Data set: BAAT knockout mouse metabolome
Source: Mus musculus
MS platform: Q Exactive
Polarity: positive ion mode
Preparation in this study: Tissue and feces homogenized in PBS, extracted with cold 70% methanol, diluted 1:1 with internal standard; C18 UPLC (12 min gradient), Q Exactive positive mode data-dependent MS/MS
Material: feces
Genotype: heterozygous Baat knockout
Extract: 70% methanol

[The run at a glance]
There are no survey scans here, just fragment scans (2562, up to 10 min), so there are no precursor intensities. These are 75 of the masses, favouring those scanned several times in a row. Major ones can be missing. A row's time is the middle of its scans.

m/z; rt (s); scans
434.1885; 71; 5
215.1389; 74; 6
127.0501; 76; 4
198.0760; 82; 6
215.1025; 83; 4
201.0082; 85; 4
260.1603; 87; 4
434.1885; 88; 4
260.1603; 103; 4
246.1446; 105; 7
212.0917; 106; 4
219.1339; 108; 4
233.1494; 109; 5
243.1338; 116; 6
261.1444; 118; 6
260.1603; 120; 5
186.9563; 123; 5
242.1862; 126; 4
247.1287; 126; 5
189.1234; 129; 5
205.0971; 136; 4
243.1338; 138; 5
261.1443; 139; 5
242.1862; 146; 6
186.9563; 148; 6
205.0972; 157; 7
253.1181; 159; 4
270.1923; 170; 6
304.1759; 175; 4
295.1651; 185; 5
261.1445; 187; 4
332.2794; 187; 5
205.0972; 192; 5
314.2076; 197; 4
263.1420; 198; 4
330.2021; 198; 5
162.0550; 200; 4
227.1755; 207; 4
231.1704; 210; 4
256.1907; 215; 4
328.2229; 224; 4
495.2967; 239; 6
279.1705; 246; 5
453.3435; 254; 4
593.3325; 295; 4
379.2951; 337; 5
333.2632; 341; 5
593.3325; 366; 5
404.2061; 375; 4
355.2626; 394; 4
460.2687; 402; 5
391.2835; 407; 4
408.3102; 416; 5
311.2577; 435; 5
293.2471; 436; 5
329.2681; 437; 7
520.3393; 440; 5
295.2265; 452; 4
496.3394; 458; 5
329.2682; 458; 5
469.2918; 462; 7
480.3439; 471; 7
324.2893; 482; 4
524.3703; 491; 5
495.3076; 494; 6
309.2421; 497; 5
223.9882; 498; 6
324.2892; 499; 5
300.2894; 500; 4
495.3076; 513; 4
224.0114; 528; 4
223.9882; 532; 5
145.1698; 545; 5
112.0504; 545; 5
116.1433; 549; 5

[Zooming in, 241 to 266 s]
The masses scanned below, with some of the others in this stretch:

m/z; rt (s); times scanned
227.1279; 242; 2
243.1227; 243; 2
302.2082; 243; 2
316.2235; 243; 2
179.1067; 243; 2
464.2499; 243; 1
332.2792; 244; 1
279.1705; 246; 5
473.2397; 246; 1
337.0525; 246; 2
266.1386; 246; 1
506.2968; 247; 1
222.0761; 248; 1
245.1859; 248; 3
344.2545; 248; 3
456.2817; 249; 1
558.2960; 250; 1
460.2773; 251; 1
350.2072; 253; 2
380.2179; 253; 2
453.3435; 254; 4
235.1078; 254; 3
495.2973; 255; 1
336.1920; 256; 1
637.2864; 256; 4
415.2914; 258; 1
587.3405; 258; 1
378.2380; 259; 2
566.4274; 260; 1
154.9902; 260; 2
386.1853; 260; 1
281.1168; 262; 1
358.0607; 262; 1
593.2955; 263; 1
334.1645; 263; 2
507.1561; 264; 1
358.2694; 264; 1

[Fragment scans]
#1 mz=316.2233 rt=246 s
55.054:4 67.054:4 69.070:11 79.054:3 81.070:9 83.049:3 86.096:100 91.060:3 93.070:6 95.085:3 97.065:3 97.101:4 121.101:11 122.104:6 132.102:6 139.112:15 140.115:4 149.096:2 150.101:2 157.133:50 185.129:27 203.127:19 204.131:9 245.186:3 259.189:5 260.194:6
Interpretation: C15H30N3O4+; most likely C15H29N3O4 as [M+H]+. No structure assigned. Estimated probability 0.83.
Peak formulas, by exact mass: 203.127: C10H19O4+ | 185.129: C9H17N2O2+ | 157.133: C8H17N2O+ | 139.112: C9H15O+ | 132.102: C6H14NO2+ | 121.101: C9H13+ | 97.101: C7H13+ | 93.070: C7H9+ | 86.096: C5H12N+ | 81.070: C6H9+ | 69.070: C5H9+ | 55.054: C4H7+

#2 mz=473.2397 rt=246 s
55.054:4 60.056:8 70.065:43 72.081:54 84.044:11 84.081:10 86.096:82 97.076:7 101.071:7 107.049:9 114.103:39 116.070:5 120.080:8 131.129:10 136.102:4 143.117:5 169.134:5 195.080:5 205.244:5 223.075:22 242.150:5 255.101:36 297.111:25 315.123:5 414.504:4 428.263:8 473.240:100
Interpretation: C24H33N4O6+; most likely C24H32N4O6 as [M+H]+. No structure assigned. A better scan would help confirm this. Estimated probability 0.88.
Peak formulas, by exact mass: 473.240: precursor | 315.123: C18H19O5+ | 297.111: C16H15N3O3+• | 255.101: C16H15O3+ | 242.150: C11H20N3O3+ | 223.075: C15H11O2+ | 195.080: C14H11O+ | 169.134: C9H17N2O+ | 143.117: C7H15N2O+ | 131.129: C5H15N4+ | 120.080: C8H10N+ | 116.070: C5H10NO2+ | 114.103: C5H12N3+ | 107.049: C7H7O+ | 101.071: C4H9N2O+ | 97.076: C5H9N2+ | 86.096: C5H12N+ | 84.081: C5H10N+ | 84.044: C4H6NO+ | 72.081: C4H10N+ | 70.065: C4H8N+ | 55.054: C4H7+

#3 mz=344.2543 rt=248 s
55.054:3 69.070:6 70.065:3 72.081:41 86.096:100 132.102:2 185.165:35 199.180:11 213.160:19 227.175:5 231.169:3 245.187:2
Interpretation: Tentatively Val-Leu-Ile, CCC(C)C(NC(=O)C(CC(C)C)NC(=O)C(N)C(C)C)C(=O)O or a related isomer (C17H33N3O4, [M+H]+). Estimated probability 0.51.
Peak formulas, by exact mass: 227.175: C12H23N2O2+ | 213.160: C11H21N2O2+ | 199.180: C11H23N2O+ | 185.165: C10H21N2O+ | 86.096: C5H12N+ | 72.081: C4H10N+ | 69.070: C5H9+

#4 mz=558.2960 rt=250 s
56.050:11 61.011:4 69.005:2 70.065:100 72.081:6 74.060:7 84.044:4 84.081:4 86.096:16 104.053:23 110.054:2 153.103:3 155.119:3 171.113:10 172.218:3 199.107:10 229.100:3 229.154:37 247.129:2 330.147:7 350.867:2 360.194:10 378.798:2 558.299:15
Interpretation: C25H44N5O7S+; most likely C25H43N5O7S as [M+H]+. No structure assigned. Estimated probability 0.91. Class: Polypeptides. A better scan would help confirm this.
Peak formulas, by exact mass: 558.299: precursor | 360.194: C16H30N3O4S+ | 330.147: C14H24N3O4S+ | 229.154: C11H21N2O3+ | 199.107: C9H15N2O3+ | 171.113: C8H15N2O2+ | 104.053: C4H10NS+ | 86.096: C5H12N+ | 74.060: C3H8NO+ | 72.081: C4H10N+ | 70.065: C4H8N+ | 61.011: C2H5S+ | 56.050: C3H6N+
Structure candidates for C25H43N5O7S [M+H]+, most likely first: CCC(C)C(NC(=O)C1CCCN1C(=O)C(CCSC)NC(=O)C1CCCN1C(=O)C(N)C(C)O)C(=O)O (in silico) (0.16) | something else (0.84)

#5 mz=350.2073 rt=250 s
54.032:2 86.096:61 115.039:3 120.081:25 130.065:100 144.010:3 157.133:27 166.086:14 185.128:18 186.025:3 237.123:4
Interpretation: Tentatively Ile-Ala-Phe, CCC(C)C(N)C(=O)NC(C)C(=O)NC(Cc1ccccc1)C(=O)O or a related isomer (C18H27N3O4, [M+H]+). Estimated probability 0.69. Class: Polypeptides.
Peak formulas, by exact mass: 185.128: C9H17N2O2+ | 166.086: C9H12NO2+ | 157.133: C8H17N2O+ | 130.065: C9H8N+ | 120.081: C8H10N+ | 86.096: C5H12N+

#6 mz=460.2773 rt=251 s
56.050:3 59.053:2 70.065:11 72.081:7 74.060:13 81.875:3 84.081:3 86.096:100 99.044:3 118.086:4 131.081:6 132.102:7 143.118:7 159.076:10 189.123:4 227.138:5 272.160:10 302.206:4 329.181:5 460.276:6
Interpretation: Ion formula probably C20H38N5O7+. Estimated probability 0.81.
Peak formulas, by exact mass: 460.276: precursor | 329.181: C14H25N4O5+ | 272.160: C12H22N3O4+ | 227.138: C11H19N2O3+ | 189.123: C8H17N2O3+ | 159.076: C6H11N2O3+ | 143.118: C7H15N2O+ | 132.102: C6H14NO2+ | 131.081: C5H11N2O2+ | 86.096: C5H12N+ | 74.060: C3H8NO+ | 72.081: C4H10N+ | 70.065: C4H8N+

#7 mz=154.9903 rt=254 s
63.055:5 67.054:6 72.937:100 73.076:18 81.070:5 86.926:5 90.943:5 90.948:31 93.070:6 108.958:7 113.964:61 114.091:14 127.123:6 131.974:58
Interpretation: Likely inorganic or metal-containing ion. Estimated probability 0.80.

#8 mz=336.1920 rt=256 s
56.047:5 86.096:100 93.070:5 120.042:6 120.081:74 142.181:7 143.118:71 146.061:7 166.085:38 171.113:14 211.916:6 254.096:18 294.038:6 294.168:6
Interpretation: C17H26N3O4+; most likely C17H25N3O4 as [M+H]+. No structure assigned. Estimated probability 0.98.
Peak formulas, by exact mass: 171.113: C8H15N2O2+ | 166.085: C9H12NO2+ | 146.061: C9H8NO+ | 143.118: C7H15N2O+ | 120.081: C8H10N+ | 93.070: C7H9+ | 86.096: C5H12N+
Structure candidates for C17H25N3O4 [M+H]+, most likely first: Gly-Ile-Phe, CCC(C)C(NC(=O)CN)C(=O)NC(Cc1ccccc1)C(=O)O (0.22) | Gly-Leu-Phe, CC(C)CC(NC(=O)CN)C(=O)NC(Cc1ccccc1)C(=O)O (0.19) | something else (0.59)

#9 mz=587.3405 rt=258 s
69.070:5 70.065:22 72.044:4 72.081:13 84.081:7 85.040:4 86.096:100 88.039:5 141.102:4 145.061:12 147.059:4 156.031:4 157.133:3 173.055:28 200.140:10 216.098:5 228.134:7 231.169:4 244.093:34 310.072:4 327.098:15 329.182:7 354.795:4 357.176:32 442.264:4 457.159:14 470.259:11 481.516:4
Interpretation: Ion formula probably C26H47N6O9+. Estimated probability 0.69.
Peak formulas, by exact mass: 470.259: C21H36N5O7+ | 357.176: C15H25N4O6+ | 329.182: C14H25N4O5+ | 244.093: C9H14N3O5+ | 228.134: C10H18N3O3+ | 216.098: C8H14N3O4+ | 200.140: C9H18N3O2+ | 173.055: C6H9N2O4+ | 145.061: C5H9N2O3+ | 88.039: C3H6NO2+ | 86.096: C5H12N+ | 85.040: C3H5N2O+ | 84.081: C5H10N+ | 72.081: C4H10N+ | 72.044: C3H6NO+ | 70.065: C4H8N+ | 69.070: C5H9+

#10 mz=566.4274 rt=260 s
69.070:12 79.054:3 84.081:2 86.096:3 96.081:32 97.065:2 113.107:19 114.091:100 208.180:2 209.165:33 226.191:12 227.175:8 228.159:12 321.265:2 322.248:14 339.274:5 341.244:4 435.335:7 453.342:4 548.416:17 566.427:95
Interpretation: [M+H]+ of C30H55N5O5; best candidate, uncertain: O=C1CCCCCNC(=O)CCCCCNC(=O)CCCCCNC(=O)CCCCCNC(=O)CCCCCN1. Estimated probability 0.57.
Peak formulas, by exact mass: 566.427: precursor | 548.416: C30H54N5O4+ (H2O lost) | 341.244: C18H33N2O4+ | 339.274: C18H35N4O2+ | 322.248: C18H32N3O2+ | 228.159: C12H22NO3+ | 227.175: C12H23N2O2+ | 226.191: C12H24N3O+ | 209.165: C12H21N2O+ | 114.091: C6H12NO+ | 113.107: C6H13N2+ | 96.081: C6H10N+ | 69.070: C5H9+
Structure candidates for C30H55N5O5 [M+H]+, most likely first: O=C1CCCCCNC(=O)CCCCCNC(=O)CCCCCNC(=O)CCCCCNC(=O)CCCCCN1 (0.57) | something else (0.43)

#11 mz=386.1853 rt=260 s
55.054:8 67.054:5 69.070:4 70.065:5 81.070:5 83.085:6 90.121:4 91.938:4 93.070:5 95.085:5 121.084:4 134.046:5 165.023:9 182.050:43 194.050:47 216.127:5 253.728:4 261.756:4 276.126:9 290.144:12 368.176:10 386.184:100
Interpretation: Losses from the precursor: H2O to 368.176. By mass alone: 95.085 C7H11+, 93.070 C7H9+, 83.085 C6H11+, 81.070 C6H9+, 70.065 C4H8N+, 69.070 C5H9+, 67.054 C5H7+, 55.054 C4H7+. Formula candidates: C15H34NO6P2+, score 0.22.

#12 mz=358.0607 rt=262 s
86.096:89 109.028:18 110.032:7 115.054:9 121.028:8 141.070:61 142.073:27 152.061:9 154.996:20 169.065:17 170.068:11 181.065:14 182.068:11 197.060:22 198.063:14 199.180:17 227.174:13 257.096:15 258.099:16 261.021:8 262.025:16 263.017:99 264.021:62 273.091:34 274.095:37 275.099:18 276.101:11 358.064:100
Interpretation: Likely metal adduct ion. Estimated probability 0.66.

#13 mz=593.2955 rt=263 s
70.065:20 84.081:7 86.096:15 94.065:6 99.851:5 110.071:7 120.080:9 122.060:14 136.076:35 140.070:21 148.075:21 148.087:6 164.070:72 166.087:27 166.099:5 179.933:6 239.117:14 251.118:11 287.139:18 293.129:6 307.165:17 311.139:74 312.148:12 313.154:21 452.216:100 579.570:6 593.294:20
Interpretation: C32H41N4O7+; most likely C32H40N4O7 as [M+H]+. No structure assigned. Estimated probability 0.84. Class: Tetrapyrroles and derivatives.
Peak formulas, by exact mass: 593.294: precursor | 452.216: C25H30N3O5+ | 313.154: C18H21N2O3+ | 312.148: C18H20N2O3+• | 311.139: C18H19N2O3+ | 307.165: C16H23N2O4+ | 293.129: C18H17N2O2+ | 287.139: C16H19N2O3+ | 251.118: C16H15N2O+ | 239.117: C15H15N2O+ | 166.087: C9H12NO2+ | 164.070: C9H10NO2+ | 148.087: C8H10N3+ | 148.075: C9H10NO+ | 140.070: C7H10NO2+ | 136.076: C8H10NO+ | 122.060: C7H8NO+ | 120.080: C8H10N+ | 110.071: C5H8N3+ | 94.065: C6H8N+ | 86.096: C5H12N+ | 84.081: C5H10N+ | 70.065: C4H8N+

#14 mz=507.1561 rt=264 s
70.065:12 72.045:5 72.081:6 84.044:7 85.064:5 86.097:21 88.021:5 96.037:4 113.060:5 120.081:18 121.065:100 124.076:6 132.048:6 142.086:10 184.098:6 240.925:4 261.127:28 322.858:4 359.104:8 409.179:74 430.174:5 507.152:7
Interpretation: C20H32N2O9PS+; most likely C20H31N2O9PS as [M+H]+. No structure assigned. Estimated probability 0.89. Class: Carboxylic acids and derivatives.
Peak formulas, by exact mass: 507.152: precursor | 409.179: C20H29N2O5S+ (H3PO4 lost) | 184.098: C9H14NO3+ | 142.086: C7H12NO2+ | 132.048: C5H10NOS+ | 124.076: C7H10NO+ | 121.065: C8H9O+ | 120.081: C8H10N+ | 113.060: C6H9O2+ | 88.021: C3H6NS+ | 86.097: C5H12N+ | 85.064: C5H9O+ | 84.044: C4H6NO+ | 72.081: C4H10N+ | 72.045: C3H6NO+ | 70.065: C4H8N+
Structure candidates for C20H31N2O9PS [M+H]+, most likely first: CC(C(=O)SCCNC(=O)CCNC(=O)C(O)C(C)(C)COP(=O)(O)O)c1ccc(O)cc1 (in silico) (0.08) | CC(C)(COP(=O)(O)O)C(O)C(=O)NCCC(=O)NCCSC(=O)CCc1ccc(O)cc1 (in silico) (0.03) | something else (0.89)

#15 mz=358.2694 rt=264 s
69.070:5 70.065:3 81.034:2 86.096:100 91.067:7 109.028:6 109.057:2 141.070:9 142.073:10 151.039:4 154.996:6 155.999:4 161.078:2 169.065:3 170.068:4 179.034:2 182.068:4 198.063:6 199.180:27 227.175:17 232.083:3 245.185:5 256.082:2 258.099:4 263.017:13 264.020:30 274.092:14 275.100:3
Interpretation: C18H36N3O4+; most likely C18H35N3O4 as [M+H]+. No structure assigned. Estimated probability 0.97.
Peak formulas, by exact mass: 245.185: C12H25N2O3+ | 227.175: C12H23N2O2+ | 199.180: C11H23N2O+ | 141.070: C11H9+ | 109.028: C6H5O2+ | 86.096: C5H12N+ | 69.070: C5H9+
Structure candidates for C18H35N3O4 [M+H]+, most likely first: Ile-Ile-Ile, CCC(C)C(N)C(=O)NC(C(=O)NC(C(=O)O)C(C)CC)C(C)CC (0.09) | Leu-leu-leu, CC(C)CC(N)C(=O)NC(CC(C)C)C(=O)NC(CC(C)C)C(=O)O (0.08) | Ile-Leu-Ile, CCC(C)C(N)C(=O)NC(CC(C)C)C(=O)NC(C(=O)O)C(C)CC (0.04) | Ile-Ile-Leu, CCC(C)C(N)C(=O)NC(C(=O)NC(CC(C)C)C(=O)O)C(C)CC (0.03) | something else (0.76)

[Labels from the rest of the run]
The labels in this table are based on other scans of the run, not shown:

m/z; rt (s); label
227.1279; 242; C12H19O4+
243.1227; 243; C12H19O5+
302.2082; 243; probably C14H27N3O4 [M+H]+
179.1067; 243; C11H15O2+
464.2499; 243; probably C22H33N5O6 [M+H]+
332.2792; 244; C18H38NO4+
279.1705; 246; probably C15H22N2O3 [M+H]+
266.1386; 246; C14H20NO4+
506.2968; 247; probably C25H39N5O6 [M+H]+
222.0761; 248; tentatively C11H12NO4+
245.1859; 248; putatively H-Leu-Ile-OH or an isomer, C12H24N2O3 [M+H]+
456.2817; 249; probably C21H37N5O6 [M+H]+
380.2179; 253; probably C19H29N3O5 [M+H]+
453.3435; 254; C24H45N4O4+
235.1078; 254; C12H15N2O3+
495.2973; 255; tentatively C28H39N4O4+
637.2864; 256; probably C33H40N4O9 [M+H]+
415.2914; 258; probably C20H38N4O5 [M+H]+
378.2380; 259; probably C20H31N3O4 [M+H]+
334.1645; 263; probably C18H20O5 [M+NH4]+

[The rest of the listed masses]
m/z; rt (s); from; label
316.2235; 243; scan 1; probably C15H29N3O4 [M+H]+
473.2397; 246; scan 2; probably C24H32N4O6 [M+H]+
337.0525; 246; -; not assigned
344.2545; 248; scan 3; tentatively Val-Leu-Ile or an isomer, C17H33N3O4 [M+H]+
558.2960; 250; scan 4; probably C25H43N5O7S [M+H]+
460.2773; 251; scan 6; tentatively C20H38N5O7+
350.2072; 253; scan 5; tentatively Ile-Ala-Phe or an isomer, C18H27N3O4 [M+H]+
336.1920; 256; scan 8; probably C17H25N3O4 [M+H]+
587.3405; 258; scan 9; tentatively C26H47N6O9+
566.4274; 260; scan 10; tentatively O=C1CCCCCNC(=O)CCCCCNC(=O)CCCCCNC(=O)CCCCCNC(=O)CCCCCN1, C30H55N5O5 [M+H]+, usually a lab contaminant
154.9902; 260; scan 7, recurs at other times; probably an inorganic or metal-containing ion (perhaps background, or a peak's tail)
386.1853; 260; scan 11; not assigned
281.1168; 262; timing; probably [M+H-2H2O]+ of the molecule that gives 334.1645 (C18H20O5)
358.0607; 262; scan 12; probably a metal adduct ion
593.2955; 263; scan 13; probably C32H40N4O7 [M+H]+
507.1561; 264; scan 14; probably C20H31N2O9PS [M+H]+
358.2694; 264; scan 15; probably C18H35N3O4 [M+H]+

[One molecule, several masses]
- At 263 s, 2 masses probably come from one molecule, C18H20O5: 334.1645 [M+NH4]+ and 281.1168 [M+H-2H2O]+.